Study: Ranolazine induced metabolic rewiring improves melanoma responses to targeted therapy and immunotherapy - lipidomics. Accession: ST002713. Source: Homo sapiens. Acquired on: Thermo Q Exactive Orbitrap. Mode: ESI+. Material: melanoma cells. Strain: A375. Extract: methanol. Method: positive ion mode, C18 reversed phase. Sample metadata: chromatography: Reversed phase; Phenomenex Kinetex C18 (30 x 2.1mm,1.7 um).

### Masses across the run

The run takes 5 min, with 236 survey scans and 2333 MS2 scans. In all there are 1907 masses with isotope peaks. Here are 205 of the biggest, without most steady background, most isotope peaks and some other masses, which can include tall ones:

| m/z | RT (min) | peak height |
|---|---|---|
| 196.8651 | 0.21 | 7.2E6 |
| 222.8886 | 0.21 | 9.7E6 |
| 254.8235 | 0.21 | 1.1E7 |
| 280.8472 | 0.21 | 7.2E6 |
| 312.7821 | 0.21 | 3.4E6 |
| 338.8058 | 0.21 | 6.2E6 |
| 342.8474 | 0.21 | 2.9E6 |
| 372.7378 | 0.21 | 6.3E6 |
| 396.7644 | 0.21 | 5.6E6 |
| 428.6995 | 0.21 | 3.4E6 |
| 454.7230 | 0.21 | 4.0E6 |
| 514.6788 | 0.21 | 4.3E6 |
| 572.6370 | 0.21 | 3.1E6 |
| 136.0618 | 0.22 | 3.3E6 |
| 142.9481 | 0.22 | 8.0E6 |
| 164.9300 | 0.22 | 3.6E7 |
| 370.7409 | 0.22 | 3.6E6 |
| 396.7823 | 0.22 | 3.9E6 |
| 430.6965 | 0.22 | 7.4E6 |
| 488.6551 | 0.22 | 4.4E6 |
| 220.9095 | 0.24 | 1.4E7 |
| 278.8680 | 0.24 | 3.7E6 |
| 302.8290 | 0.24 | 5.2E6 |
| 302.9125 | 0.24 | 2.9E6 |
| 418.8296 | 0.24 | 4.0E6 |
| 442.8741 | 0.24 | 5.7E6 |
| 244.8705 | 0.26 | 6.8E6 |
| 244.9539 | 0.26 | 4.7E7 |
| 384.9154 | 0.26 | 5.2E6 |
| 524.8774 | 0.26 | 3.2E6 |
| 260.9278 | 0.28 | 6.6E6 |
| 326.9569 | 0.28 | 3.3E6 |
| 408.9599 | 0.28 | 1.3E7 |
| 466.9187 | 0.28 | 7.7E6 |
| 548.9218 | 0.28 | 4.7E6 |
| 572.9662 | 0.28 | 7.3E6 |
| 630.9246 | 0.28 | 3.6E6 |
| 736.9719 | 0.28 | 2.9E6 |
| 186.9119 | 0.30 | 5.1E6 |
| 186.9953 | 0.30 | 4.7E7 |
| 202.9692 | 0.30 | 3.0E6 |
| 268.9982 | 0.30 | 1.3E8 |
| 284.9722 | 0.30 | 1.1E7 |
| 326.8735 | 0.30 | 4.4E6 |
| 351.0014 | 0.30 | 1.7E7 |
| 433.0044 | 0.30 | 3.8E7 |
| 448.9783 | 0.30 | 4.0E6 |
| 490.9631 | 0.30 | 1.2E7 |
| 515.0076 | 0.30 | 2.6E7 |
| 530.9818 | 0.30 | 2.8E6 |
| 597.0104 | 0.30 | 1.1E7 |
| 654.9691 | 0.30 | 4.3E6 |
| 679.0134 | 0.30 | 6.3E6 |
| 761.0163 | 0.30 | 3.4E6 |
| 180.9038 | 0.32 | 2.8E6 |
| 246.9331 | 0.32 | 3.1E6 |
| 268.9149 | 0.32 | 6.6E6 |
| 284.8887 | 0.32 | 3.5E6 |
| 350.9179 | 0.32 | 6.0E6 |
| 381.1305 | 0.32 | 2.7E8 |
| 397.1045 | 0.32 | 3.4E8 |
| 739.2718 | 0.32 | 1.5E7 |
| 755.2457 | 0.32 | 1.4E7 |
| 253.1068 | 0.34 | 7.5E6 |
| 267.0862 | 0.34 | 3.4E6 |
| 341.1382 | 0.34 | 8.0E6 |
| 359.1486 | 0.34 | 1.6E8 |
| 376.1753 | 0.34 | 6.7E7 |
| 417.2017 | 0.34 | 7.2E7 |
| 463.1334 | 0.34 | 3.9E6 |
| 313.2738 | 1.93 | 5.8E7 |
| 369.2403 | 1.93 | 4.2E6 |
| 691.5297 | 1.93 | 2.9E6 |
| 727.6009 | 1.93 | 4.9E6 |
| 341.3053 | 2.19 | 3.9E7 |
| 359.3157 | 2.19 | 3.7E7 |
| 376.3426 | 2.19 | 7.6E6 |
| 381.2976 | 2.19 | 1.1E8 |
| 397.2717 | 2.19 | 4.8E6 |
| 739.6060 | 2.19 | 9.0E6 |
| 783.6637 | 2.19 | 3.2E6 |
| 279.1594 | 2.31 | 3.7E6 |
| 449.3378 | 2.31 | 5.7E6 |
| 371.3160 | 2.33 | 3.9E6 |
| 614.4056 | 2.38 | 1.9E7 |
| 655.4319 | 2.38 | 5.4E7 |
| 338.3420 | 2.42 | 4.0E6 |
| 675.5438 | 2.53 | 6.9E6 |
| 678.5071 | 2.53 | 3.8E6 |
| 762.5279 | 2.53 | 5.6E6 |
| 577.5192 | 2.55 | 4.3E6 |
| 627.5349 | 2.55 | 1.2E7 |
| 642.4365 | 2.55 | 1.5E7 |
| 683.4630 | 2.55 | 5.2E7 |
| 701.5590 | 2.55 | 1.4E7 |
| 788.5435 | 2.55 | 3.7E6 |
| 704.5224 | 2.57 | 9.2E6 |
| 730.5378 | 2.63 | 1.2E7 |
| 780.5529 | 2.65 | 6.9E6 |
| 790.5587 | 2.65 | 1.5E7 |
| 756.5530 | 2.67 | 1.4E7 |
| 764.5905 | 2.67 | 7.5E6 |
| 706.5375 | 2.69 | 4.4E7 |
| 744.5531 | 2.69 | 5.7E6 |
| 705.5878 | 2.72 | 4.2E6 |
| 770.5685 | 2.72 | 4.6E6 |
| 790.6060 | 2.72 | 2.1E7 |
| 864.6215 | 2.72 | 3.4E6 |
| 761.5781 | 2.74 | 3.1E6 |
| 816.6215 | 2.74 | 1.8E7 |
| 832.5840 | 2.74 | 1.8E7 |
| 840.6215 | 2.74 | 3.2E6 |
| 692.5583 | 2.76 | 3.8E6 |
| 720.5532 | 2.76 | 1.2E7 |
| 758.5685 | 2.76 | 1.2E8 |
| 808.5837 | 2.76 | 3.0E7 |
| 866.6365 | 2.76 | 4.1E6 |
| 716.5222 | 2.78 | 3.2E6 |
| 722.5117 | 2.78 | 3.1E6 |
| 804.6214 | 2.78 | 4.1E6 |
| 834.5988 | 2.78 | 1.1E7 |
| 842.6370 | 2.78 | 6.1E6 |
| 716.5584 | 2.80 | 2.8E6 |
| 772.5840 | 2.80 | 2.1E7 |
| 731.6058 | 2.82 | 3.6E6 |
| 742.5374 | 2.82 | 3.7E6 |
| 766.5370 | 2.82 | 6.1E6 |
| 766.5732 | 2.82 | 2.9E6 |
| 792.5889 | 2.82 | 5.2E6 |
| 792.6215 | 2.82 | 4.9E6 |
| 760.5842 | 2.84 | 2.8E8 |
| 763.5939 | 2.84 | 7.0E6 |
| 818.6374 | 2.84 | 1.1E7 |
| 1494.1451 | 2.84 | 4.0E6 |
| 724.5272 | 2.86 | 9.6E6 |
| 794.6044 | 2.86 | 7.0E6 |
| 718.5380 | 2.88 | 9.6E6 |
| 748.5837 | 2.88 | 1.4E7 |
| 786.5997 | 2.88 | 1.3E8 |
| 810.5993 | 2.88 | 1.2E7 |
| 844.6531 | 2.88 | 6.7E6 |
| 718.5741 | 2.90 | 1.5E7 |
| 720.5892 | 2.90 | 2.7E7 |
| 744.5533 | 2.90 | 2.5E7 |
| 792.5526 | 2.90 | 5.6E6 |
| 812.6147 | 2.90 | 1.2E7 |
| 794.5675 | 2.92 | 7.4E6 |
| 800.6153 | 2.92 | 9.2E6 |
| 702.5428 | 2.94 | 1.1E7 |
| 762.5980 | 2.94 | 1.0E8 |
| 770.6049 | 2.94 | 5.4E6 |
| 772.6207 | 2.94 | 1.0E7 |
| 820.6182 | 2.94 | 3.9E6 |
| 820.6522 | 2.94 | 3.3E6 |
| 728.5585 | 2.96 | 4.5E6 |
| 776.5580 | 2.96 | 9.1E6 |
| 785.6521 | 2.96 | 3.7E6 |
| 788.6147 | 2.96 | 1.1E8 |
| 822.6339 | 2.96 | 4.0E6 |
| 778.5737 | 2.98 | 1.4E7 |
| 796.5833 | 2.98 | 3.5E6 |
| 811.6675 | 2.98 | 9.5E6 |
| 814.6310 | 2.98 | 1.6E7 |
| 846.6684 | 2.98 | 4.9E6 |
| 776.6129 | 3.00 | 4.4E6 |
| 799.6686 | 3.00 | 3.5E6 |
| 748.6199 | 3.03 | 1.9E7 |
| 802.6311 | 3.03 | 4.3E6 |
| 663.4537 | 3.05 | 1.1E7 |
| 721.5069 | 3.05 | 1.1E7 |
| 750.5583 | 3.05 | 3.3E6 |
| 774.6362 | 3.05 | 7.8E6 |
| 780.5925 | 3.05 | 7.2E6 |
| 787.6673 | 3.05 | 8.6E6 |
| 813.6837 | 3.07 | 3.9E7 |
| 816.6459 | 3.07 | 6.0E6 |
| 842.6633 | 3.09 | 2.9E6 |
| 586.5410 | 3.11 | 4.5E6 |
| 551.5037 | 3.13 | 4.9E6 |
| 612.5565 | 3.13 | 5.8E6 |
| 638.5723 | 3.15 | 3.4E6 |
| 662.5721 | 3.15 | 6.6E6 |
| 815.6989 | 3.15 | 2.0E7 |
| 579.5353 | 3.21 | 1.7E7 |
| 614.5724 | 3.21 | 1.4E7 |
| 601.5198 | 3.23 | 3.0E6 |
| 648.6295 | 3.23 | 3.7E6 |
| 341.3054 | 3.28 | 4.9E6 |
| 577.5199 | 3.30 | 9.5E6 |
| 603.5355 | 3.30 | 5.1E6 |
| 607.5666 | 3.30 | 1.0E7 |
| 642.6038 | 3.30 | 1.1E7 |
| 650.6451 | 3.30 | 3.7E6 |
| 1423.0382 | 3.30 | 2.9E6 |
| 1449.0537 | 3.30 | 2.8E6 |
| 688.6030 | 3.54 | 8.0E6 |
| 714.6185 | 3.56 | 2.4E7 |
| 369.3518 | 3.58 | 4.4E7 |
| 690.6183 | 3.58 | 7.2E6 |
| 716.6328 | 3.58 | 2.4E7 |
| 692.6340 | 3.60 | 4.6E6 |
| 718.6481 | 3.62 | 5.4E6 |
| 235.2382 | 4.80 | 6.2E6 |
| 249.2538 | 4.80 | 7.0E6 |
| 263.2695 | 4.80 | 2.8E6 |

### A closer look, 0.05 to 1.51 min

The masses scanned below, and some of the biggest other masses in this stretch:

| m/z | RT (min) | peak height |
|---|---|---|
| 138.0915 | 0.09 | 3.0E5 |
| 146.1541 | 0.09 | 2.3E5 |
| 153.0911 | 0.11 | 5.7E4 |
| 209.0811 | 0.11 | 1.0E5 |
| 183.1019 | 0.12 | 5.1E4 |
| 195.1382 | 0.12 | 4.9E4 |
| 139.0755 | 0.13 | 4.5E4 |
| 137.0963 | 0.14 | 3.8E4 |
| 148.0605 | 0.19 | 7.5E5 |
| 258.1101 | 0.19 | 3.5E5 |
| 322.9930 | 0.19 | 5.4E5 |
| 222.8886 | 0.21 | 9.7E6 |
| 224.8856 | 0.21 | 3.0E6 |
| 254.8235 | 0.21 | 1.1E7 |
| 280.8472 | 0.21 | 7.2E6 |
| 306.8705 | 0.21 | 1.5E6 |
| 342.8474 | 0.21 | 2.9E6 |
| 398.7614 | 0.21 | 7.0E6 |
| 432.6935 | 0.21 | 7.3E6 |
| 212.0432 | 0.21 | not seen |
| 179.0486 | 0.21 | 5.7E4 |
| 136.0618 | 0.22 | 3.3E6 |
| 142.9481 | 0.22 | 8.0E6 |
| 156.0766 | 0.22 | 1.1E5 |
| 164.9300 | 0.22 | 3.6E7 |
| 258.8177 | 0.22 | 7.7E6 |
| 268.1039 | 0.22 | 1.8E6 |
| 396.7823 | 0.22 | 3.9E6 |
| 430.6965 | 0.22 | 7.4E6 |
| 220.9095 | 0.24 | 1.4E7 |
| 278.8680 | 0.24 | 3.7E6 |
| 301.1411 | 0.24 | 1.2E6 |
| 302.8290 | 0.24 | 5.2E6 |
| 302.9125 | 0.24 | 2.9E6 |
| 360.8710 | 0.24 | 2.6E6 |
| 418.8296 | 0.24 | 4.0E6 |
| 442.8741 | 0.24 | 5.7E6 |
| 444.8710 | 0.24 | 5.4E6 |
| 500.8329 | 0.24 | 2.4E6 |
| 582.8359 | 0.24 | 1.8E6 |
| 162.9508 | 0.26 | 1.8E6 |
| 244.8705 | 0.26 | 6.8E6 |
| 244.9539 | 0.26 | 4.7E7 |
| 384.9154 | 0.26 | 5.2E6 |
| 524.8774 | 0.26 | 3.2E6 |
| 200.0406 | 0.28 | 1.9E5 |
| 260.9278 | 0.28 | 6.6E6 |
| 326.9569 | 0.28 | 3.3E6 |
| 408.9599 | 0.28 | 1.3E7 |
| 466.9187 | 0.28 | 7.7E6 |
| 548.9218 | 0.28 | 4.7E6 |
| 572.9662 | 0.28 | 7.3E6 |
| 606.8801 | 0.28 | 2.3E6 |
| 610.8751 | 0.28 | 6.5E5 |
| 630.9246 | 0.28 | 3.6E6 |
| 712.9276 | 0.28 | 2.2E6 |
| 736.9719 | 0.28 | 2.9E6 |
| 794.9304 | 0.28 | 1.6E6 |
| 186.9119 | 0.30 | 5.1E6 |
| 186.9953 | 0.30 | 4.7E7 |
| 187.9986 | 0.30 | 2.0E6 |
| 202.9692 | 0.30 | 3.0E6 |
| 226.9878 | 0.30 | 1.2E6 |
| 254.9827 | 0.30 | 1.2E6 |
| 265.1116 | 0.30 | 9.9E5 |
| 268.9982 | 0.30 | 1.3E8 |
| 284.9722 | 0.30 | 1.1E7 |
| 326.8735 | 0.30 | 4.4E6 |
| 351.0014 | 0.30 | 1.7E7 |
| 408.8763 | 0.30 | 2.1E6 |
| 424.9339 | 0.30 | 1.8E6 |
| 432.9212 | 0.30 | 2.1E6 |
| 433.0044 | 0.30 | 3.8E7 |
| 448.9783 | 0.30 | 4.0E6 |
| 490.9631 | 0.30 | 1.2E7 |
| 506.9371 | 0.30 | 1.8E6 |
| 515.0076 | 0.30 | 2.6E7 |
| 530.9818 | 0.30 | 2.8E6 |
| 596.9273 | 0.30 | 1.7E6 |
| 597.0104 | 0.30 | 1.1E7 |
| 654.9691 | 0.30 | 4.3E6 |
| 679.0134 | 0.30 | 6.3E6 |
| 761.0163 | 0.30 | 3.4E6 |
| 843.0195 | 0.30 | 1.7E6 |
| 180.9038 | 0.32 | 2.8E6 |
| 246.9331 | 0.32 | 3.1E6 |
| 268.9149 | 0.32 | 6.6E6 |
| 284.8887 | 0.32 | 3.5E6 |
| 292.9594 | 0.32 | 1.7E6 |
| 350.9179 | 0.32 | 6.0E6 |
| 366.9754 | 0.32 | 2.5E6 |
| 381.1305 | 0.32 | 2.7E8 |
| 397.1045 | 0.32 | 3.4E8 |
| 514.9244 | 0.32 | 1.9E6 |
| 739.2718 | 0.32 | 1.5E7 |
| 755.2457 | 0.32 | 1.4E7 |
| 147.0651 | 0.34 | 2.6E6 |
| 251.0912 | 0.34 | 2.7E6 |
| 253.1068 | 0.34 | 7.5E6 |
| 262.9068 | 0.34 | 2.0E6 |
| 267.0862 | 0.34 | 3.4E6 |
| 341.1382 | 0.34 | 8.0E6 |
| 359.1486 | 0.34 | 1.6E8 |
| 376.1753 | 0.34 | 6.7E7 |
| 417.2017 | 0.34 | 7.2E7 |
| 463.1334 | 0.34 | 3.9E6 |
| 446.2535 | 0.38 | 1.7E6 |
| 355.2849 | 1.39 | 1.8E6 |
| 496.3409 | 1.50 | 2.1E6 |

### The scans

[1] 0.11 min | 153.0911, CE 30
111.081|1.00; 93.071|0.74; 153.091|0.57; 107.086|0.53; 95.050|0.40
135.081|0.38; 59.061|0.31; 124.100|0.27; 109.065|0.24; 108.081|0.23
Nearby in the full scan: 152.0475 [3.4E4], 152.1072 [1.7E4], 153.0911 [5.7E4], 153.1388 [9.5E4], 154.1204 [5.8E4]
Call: Ion formula C9H13O2+; adduct and structure open.
Assigned peaks: 93.071 = C7H9+ (loss of C2H4O2); 95.050 = C6H7O+ (loss of C3H6O); 107.086 = C8H11+ (loss of CH2O2); 109.065 = C7H9O+ (loss of C2H4O); 111.081 = C7H11O+ (loss of C2H2O); 135.081 = C9H11O+ (loss of H2O); 153.091 = C9H13O2+ (precursor)

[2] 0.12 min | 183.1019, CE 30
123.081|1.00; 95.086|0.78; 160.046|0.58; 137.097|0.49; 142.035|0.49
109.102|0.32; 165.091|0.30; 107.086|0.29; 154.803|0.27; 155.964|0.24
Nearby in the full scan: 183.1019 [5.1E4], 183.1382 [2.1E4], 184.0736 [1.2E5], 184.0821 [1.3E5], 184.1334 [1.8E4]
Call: Ion formula C10H15O3+; adduct and structure open.
Assigned peaks: 95.086 = C7H11+ (loss of C3H4O3); 107.086 = C8H11+ (loss of C2H4O3); 109.102 = C8H13+ (loss of C2H2O3); 123.081 = C8H11O+ (loss of C2H4O2); 137.097 = C9H13O+ (loss of CH2O2); 165.091 = C10H13O2+ (loss of H2O)

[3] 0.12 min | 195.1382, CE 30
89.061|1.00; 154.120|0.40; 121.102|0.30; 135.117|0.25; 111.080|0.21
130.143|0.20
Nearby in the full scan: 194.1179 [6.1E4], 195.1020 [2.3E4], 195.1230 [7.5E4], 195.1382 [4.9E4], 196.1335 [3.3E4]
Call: Likely formula C12H18O2 ([M+H]+, ion C12H19O2+).
Assigned peaks: 111.080 = C7H11O+ (loss of C5H8O); 121.102 = C9H13+ (loss of C3H6O2); 135.117 = C10H15+ (loss of C2H4O2)

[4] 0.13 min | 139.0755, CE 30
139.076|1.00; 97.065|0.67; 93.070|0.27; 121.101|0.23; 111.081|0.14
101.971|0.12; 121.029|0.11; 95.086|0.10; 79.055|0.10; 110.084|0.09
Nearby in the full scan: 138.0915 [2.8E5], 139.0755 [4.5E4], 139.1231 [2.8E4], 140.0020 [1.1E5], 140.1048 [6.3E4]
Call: Ion formula C8H11O2+; adduct and structure open.
Assigned peaks: 79.055 = C6H7+ (loss of C2H4O2); 93.070 = C7H9+ (loss of CH2O2); 95.086 = C7H11+ (loss of CO2); 97.065 = C6H9O+ (loss of C2H2O); 111.081 = C7H11O+ (loss of CO); 139.076 = C8H11O2+ (precursor)
Candidates for C8H10O2 [M+H]+, with the chance of each: 2-Acetyl-3,5-dimethylfuran, CC(=O)c1oc(C)cc1C, p=0.05; 3-Acetyl-2,5-dimethylfuran, CC(=O)c1cc(C)oc1C, p=0.05; 1-(4,5-dimethylfuran-2-yl)ethanone, CC(=O)c1cc(C)c(C)o1, p=0.04; [(E)-hex-2-en-4-ynyl] acetate, CC#CC=CCOC(C)=O, p=0.03; not listed, p=0.83

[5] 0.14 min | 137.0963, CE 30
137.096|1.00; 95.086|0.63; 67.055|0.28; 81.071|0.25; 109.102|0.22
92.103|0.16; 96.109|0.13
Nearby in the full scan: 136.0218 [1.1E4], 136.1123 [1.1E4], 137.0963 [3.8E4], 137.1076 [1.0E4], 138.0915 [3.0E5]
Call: Ion formula C9H13O+; adduct and structure open.
Assigned peaks: 67.055 = C5H7+ (loss of C4H6O); 81.071 = C6H9+ (loss of C3H4O); 95.086 = C7H11+ (loss of C2H2O); 109.102 = C8H13+ (loss of CO); 137.096 = C9H13O+ (precursor)
Candidates for C9H12O [M+H]+, with the chance of each: 4-Ethyl-2-methylphenol, CCc1ccc(O)c(C)c1, p=0.05; 2-Ethyl-6-methylphenol, CCc1cccc(C)c1O, p=0.04; Cc1ccc(C(C)O)cc1, p=0.04; 2-Ethyl-4-methylphenol, CCc1cc(C)ccc1O, p=0.03; not listed, p=0.84

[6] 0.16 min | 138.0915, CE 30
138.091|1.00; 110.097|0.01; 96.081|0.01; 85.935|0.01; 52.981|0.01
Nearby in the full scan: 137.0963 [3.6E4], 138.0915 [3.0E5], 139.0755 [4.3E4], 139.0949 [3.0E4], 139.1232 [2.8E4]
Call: Ion formula C8H12NO+; adduct and structure open.
Assigned peaks: 96.081 = C6H10N+ (loss of C2H2O); 110.097 = C7H12N+ (loss of CO); 138.091 = C8H12NO+ (precursor)
Candidates for C8H11NO [M+H]+, with the chance of each: 6-ethylidene-5-methylidenepiperidin-2-one, C=C1CCC(=O)NC1=CC, p=0.24; 6-prop-2-enyl-3,4-dihydro-1H-pyridin-2-one, C=CCC1=CCCC(=O)N1, p=0.08; 4,5-dimethyl-1,3-dihydroazepin-2-one, CC1=C(C)CC(=O)NC=C1, p=0.07; 6-ethenyl-5-methyl-3,4-dihydro-1H-pyridin-2-one, C=CC1=C(C)CCC(=O)N1, p=0.06; not listed, p=0.55

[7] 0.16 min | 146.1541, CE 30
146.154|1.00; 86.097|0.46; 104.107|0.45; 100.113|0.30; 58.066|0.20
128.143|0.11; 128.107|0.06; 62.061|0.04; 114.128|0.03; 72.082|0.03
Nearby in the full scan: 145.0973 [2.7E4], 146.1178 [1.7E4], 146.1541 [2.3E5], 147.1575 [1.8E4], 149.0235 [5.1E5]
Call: Likely formula C8H19NO ([M+H]+, ion C8H20NO+). Likely class: Organonitrogen compounds.
Assigned peaks: 58.066 = C3H8N+ (loss of C5H12O); 62.061 = C2H8NO+ (loss of C6H12); 72.082 = C4H10N+ (loss of C4H10O); 86.097 = C5H12N+ (loss of C3H8O); 100.113 = C6H14N+ (loss of C2H6O); 104.107 = C5H14NO+ (loss of C3H6); 114.128 = C7H16N+ (loss of CH4O); 128.143 = C8H18N+ (loss of H2O); 146.154 = C8H20NO+ (precursor)
Candidates for C8H19NO [M+H]+, with the chance of each: N-ethyl-N-propylpropan-1-amine oxide, CCC[N+]([O-])(CC)CCC, p=0.31; CCCC[N+](C)([O-])CCC (in silico), p=0.06; not listed, p=0.63

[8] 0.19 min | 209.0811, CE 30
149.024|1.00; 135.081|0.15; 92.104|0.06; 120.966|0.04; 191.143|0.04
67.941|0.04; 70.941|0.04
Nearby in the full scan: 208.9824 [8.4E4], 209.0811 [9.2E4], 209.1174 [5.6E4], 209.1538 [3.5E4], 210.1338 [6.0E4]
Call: Ion formula C11H13O4+; adduct and structure open.
Assigned peaks: 135.081 = C9H11O+ (loss of C2H2O3); 149.024 = C8H5O3+ (loss of C3H8O)

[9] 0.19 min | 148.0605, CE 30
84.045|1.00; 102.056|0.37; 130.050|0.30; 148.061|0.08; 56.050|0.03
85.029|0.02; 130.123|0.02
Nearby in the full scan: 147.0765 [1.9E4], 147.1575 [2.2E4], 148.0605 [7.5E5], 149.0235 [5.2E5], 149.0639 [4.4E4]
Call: glutamic acid, C5H9NO4, [M+H]+, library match (level 2). SMILES NC(CCC(=O)O)C(=O)O.
Assigned peaks: 56.050 = C3H6N+ (loss of C2H4O4); 84.045 = C4H6NO+ (loss of CH2O2 + H2O); 85.029 = C4H5O2+ (loss of CH5NO2); 102.056 = C4H8NO2+ (loss of CH2O2); 130.050 = C5H8NO3+ (loss of H2O); 148.061 = C5H10NO4+ (precursor)

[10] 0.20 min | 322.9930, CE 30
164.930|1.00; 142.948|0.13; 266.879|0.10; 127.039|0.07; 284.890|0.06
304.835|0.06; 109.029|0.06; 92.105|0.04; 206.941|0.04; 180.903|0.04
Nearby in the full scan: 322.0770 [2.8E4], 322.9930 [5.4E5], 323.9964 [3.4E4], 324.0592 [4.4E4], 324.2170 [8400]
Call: Likely inorganic or metal-containing ion.

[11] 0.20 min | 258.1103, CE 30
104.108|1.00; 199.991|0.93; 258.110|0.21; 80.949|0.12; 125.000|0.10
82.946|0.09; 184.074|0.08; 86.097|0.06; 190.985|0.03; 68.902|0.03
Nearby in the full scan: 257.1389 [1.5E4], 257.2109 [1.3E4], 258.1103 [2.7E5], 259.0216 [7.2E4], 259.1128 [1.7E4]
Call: Ion formula C8H21NO6P+; adduct and structure open.
Assigned peaks: 86.097 = C5H12N+; 104.108 = C5H14NO+; 125.000 = C2H6O4P+; 184.074 = C5H15NO4P+ (loss of C3H6O2); 258.110 = C8H21NO6P+ (precursor)

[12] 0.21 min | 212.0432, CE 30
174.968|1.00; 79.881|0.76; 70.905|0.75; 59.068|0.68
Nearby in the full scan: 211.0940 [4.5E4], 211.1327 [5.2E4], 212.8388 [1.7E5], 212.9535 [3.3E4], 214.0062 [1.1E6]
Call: Best ion formula, uncertain: C4H11N3O5P+. Much of the strong signal is not assigned to this ion.

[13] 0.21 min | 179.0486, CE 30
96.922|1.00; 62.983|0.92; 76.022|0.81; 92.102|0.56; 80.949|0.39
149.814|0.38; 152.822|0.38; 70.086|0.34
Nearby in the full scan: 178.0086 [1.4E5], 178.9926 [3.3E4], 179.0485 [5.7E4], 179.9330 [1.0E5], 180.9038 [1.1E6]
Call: Ion formula C5H11N2O3S+; adduct and structure open. A better scan would help confirm this. Much of the strong signal is not assigned to this ion. The spectrum may be mixed.

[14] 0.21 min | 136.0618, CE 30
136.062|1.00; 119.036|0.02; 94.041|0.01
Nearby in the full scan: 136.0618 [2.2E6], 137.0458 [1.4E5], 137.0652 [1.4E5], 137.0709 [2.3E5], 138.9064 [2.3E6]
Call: Ion formula C5H6N5+; adduct and structure open.
Assigned peaks: 94.041 = C4H4N3+ (loss of CH2N2); 119.036 = C5H3N4+ (loss of NH3); 136.062 = C5H6N5+ (precursor)

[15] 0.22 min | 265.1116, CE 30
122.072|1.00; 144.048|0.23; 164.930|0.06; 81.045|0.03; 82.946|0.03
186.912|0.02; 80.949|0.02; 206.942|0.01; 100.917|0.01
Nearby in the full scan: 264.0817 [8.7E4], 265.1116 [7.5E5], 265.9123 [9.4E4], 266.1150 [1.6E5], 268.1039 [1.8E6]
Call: Ion formula C12H17N4OS+; adduct and structure open.
Assigned peaks: 122.072 = C6H8N3+; 144.048 = C6H10NOS+

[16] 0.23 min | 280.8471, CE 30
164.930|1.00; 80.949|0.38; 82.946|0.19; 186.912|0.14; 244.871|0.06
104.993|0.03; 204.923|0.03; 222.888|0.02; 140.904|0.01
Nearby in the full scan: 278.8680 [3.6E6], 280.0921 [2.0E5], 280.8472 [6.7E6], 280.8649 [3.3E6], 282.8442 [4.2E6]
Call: Likely inorganic or metal-containing ion.

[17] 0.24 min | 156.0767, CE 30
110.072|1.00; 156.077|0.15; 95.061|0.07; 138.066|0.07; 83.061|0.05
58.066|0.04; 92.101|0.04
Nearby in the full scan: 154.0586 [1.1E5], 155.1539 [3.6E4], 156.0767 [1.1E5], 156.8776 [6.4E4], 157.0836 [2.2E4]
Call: Likely histidine, NC(Cc1c[nH]cn1)C(=O)O (C6H9N3O2, [M+H]+).
Assigned peaks: 58.066 = C3H8N+ (loss of C3H2N2O2); 83.061 = C4H7N2+ from *Cc1c[nH]cn1; 95.061 = C5H7N2+ (loss of CH3NO2); 110.072 = C5H8N3+ histidine immonium; 138.066 = C6H8N3O+ (loss of H2O); 156.077 = C6H10N3O2+ (precursor)
Candidates for C6H9N3O2 [M+H]+, with the chance of each: histidine, NC(Cc1c[nH]cn1)C(=O)O, p=0.89; not listed, p=0.11

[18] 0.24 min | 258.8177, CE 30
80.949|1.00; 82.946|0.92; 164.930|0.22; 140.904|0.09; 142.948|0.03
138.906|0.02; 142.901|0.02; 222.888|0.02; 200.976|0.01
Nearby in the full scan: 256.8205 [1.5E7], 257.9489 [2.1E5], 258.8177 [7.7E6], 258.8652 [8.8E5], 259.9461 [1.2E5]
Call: Likely inorganic or metal-containing ion.

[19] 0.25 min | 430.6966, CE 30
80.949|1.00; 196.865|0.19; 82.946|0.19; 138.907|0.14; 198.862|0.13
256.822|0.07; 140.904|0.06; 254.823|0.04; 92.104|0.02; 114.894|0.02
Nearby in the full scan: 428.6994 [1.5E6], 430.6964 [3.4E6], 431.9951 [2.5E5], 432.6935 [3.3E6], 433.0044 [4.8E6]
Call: Likely inorganic or metal-containing ion.

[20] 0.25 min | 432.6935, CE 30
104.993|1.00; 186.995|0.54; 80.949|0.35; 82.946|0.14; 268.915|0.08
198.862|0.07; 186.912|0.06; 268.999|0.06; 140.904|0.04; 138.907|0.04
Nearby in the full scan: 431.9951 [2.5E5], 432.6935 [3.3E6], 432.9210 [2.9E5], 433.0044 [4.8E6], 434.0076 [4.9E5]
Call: Likely inorganic or metal-containing ion. The spectrum may be mixed.

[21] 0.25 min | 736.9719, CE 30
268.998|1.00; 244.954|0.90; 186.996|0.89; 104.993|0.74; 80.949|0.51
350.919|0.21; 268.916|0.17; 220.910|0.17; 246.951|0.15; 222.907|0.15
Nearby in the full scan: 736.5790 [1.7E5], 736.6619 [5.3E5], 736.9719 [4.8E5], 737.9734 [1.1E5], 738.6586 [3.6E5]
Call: Likely salt cluster ion: C16H24O16ClNa10+. The spectrum may be mixed.

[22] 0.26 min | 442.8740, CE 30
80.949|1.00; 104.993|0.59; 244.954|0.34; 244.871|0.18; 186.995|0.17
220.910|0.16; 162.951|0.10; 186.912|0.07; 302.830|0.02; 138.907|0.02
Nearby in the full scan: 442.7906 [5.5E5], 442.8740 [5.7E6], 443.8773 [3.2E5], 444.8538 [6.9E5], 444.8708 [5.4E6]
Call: Likely inorganic or metal-containing ion.

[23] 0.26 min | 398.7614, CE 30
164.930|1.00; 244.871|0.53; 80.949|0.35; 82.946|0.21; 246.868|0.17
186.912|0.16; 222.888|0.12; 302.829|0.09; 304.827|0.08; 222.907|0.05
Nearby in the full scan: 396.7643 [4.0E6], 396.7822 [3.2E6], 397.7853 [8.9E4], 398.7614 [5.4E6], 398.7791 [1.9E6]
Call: Likely inorganic or metal-containing ion.

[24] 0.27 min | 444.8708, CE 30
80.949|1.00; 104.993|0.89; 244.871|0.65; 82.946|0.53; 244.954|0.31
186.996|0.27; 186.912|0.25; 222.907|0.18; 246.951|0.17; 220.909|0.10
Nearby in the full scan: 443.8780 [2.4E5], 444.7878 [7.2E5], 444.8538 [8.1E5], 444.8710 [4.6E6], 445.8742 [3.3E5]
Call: Likely inorganic or metal-containing ion.

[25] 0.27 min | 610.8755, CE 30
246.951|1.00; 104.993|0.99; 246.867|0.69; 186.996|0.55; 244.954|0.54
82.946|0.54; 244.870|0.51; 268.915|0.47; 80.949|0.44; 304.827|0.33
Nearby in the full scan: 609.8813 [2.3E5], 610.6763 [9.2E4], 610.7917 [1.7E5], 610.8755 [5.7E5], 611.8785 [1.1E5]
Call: Likely inorganic or metal-containing ion.

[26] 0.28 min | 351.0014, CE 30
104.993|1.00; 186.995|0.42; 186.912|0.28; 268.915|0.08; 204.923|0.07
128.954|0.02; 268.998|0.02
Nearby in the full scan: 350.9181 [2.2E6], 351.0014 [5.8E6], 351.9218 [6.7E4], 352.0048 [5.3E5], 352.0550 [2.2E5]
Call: Likely salt cluster ion: C8H12O8Na5+.

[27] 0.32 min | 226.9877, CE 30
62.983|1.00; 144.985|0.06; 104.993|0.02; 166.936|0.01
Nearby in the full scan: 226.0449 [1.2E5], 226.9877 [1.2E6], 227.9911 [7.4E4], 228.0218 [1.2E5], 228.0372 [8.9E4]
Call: Likely salt cluster ion: C4H7O5Na4+.

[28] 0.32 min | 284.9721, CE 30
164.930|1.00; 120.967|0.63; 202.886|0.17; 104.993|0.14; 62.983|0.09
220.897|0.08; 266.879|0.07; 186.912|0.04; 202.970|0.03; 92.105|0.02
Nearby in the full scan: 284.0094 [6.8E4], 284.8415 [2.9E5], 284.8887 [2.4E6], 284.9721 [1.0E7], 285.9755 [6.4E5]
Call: Likely inorganic or metal-containing ion.

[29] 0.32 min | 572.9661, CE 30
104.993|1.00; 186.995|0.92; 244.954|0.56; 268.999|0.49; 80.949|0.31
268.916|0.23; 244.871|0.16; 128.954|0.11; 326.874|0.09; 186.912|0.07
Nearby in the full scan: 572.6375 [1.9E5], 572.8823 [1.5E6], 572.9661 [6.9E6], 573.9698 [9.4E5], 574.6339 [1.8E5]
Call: Likely salt cluster ion: C12H18O12ClNa8+.

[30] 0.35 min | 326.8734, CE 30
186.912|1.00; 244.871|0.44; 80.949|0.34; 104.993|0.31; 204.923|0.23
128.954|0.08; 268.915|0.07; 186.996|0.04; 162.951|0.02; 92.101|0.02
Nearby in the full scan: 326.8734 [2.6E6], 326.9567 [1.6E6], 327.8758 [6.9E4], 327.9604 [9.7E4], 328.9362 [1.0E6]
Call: Likely inorganic or metal-containing ion.

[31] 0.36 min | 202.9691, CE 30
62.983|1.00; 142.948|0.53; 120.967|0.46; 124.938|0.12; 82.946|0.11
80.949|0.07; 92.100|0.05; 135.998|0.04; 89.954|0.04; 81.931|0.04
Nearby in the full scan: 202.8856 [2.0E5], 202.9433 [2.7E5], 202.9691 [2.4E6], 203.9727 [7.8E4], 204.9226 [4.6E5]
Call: Likely inorganic or metal-containing ion.

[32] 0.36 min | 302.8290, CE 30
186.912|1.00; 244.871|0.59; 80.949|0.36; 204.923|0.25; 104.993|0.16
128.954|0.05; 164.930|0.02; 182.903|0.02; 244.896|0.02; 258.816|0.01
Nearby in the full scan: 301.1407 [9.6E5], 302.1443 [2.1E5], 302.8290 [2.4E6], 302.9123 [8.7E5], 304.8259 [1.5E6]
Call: Likely inorganic or metal-containing ion.

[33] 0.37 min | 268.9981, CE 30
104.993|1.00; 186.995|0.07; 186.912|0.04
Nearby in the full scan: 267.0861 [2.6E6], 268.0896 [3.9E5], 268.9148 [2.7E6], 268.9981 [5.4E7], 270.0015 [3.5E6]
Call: Likely salt cluster ion: C6H9O6Na4+.

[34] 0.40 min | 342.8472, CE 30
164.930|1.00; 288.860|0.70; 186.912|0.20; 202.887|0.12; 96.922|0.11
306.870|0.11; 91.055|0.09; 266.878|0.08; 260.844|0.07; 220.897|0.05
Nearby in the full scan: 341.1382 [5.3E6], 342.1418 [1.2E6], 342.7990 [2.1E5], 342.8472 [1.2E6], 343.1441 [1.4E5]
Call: Likely inorganic or metal-containing ion.

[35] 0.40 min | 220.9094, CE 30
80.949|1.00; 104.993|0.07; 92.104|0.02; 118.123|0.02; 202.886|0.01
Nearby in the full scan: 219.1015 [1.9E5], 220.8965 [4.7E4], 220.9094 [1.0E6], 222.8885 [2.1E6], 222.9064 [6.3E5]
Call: Likely salt cluster ion: C2H3O2Cl2Na4+.

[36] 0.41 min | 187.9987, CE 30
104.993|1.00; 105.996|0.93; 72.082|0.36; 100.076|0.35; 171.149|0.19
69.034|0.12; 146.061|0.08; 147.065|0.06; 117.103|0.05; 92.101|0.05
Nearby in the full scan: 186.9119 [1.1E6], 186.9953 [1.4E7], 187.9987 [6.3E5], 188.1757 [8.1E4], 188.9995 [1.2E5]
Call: Unknown.

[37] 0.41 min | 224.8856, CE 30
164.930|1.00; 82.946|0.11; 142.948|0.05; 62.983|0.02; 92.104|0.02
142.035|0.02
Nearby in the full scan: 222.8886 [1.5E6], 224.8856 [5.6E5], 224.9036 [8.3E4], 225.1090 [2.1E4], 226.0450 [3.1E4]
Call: Likely inorganic or metal-containing ion.

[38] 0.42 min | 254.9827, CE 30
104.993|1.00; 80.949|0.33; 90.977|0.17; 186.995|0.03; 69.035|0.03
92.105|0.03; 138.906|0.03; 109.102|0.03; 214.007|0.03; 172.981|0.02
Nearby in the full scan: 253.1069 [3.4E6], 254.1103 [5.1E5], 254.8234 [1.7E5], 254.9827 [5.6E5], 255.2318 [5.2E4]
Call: Likely salt cluster ion: C5H7O6Na4+.

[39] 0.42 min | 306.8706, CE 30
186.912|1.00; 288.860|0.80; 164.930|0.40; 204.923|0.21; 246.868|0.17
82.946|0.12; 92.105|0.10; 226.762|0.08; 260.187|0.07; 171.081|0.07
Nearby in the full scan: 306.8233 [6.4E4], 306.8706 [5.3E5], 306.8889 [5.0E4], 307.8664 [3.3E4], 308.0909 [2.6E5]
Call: Likely inorganic or metal-containing ion.

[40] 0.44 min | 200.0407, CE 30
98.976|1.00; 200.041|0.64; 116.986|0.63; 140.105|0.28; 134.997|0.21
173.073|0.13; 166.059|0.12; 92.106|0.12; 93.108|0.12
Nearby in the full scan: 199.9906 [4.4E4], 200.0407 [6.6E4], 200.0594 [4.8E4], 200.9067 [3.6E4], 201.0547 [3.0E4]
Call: Likely inorganic or metal-containing ion. The spectrum may be mixed.

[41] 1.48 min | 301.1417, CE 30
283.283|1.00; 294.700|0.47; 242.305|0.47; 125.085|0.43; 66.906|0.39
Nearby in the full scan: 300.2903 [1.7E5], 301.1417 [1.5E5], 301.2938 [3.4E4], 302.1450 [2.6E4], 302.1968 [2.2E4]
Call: Ion formula C16H22NaO4+; adduct and structure open. This ion alone may not settle the call. Much of the strong signal is not assigned to this ion.

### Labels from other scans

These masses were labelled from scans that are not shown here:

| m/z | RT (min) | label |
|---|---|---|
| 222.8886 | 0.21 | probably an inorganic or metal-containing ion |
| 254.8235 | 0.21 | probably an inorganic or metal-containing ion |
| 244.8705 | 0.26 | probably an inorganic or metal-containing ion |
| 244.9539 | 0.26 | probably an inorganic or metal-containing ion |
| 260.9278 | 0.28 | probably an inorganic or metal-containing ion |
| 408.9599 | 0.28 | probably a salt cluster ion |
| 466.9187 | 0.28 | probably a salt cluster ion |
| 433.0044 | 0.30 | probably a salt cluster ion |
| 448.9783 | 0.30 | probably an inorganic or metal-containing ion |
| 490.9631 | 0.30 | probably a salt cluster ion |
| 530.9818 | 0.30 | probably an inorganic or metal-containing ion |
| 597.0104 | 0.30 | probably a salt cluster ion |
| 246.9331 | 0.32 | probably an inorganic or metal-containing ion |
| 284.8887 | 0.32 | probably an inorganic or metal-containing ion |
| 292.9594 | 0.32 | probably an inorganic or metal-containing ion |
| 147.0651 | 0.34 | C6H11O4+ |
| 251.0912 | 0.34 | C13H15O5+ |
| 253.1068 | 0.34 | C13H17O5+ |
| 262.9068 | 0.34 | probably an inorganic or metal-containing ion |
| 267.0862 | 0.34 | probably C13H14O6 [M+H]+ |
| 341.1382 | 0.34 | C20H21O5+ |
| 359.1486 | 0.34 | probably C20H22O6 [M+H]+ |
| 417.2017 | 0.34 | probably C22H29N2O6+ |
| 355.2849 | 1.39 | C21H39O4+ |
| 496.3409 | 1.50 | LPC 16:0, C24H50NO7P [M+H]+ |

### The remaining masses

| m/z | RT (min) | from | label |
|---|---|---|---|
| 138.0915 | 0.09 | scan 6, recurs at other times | C8H12NO+ (perhaps background, or a peak's tail) |
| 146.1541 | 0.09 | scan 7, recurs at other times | probably C8H19NO [M+H]+ (perhaps background, or a peak's tail) |
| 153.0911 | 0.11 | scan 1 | C9H13O2+ |
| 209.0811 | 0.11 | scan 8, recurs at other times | C11H13O4+ (perhaps background, or a peak's tail) |
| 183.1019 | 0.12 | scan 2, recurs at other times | C10H15O3+ (perhaps background, or a peak's tail) |
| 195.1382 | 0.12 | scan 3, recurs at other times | probably C12H18O2 [M+H]+ (perhaps background, or a peak's tail) |
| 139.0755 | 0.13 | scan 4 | C8H11O2+ |
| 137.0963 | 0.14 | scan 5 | C9H13O+ |
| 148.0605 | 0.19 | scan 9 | putatively glutamic acid, C5H9NO4 [M+H]+ |
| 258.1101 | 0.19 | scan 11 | C8H21NO6P+ |
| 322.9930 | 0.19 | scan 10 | probably an inorganic or metal-containing ion |
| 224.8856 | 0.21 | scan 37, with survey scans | probably an isotope peak of 222.8886 |
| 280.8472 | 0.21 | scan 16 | probably an inorganic or metal-containing ion |
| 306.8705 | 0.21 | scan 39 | probably an inorganic or metal-containing ion |
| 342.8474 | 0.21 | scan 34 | probably an inorganic or metal-containing ion |
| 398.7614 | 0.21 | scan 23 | probably an inorganic or metal-containing ion |
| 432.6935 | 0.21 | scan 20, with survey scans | probably an isotope peak of 430.6965 |
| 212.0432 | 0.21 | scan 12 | tentatively C4H11N3O5P+ (the spectrum may be mixed) (not in the survey scan, so doubtful) |
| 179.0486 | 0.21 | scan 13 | probably C5H11N2O3S+ (the spectrum may be mixed) |
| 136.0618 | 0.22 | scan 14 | C5H6N5+ |
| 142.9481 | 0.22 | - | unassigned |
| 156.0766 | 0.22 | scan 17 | likely histidine, C6H9N3O2 [M+H]+ |
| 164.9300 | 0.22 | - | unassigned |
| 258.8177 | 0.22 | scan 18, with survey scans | probably an isotope peak of 256.8205 |
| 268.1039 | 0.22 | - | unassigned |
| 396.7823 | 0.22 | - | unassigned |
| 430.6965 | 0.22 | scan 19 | probably an inorganic or metal-containing ion |
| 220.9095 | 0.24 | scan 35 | probably a salt cluster ion |
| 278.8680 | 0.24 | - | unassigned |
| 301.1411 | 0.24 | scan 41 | probably C16H22NaO4+ (the spectrum may be mixed) |
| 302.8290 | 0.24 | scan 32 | probably an inorganic or metal-containing ion |
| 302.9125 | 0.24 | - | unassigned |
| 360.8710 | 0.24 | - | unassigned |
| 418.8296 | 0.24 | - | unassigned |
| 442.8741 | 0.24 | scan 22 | probably an inorganic or metal-containing ion |
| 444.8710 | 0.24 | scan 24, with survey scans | probably an isotope peak of 442.8741 |
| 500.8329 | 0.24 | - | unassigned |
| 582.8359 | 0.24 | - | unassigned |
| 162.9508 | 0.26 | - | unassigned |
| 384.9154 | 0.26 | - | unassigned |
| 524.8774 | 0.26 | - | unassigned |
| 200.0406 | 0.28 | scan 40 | probably an inorganic or metal-containing ion |
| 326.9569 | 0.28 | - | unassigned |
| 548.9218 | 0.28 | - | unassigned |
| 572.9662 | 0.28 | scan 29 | probably a salt cluster ion |
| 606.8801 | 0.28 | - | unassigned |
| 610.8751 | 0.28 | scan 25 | probably an inorganic or metal-containing ion |
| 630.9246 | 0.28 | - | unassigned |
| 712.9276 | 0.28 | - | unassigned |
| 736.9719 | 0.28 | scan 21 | probably a salt cluster ion |
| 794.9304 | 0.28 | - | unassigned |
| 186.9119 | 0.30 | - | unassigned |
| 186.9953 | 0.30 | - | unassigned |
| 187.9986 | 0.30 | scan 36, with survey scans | probably an isotope peak of 186.9953 |
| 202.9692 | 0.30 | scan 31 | probably an inorganic or metal-containing ion |
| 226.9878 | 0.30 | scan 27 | probably a salt cluster ion |
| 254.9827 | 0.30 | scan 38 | probably a salt cluster ion |
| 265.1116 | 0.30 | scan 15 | C12H17N4OS+ |
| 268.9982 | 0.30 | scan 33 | probably a salt cluster ion |
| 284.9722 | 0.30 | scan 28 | probably an inorganic or metal-containing ion |
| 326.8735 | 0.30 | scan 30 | probably an inorganic or metal-containing ion |
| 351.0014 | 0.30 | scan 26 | probably a salt cluster ion |
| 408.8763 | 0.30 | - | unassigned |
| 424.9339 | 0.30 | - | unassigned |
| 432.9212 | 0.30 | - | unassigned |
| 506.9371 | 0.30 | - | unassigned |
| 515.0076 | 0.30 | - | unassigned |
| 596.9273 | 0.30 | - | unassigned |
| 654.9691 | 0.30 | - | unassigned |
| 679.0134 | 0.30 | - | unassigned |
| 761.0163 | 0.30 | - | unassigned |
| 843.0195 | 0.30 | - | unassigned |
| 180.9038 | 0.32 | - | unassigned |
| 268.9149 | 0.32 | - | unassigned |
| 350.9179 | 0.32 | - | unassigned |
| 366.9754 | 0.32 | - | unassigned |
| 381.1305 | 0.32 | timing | probably [M+Na]+ of the molecule that gives 359.1486 (C20H22O6) |
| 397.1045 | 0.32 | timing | probably [M+K]+ of the molecule that gives 359.1486 (C20H22O6) |
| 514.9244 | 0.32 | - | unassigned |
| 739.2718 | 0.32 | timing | probably [2M+Na]+ of the molecule that gives 359.1486 (C20H22O6) |
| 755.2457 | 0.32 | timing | probably [2M+K]+ of the molecule that gives 359.1486 (C20H22O6) |
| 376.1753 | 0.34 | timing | probably [M+NH4]+ of the molecule that gives 359.1486 (C20H22O6) |
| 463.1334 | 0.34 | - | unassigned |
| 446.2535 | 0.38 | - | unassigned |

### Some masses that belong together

- At 0.34 min, 6 masses probably come from one molecule, C20H22O6: 359.1486 [M+H]+, 381.1305 [M+Na]+, 376.1753 [M+NH4]+, 397.1045 [M+K]+, 739.2718 [2M+Na]+ and 755.2457 [2M+K]+.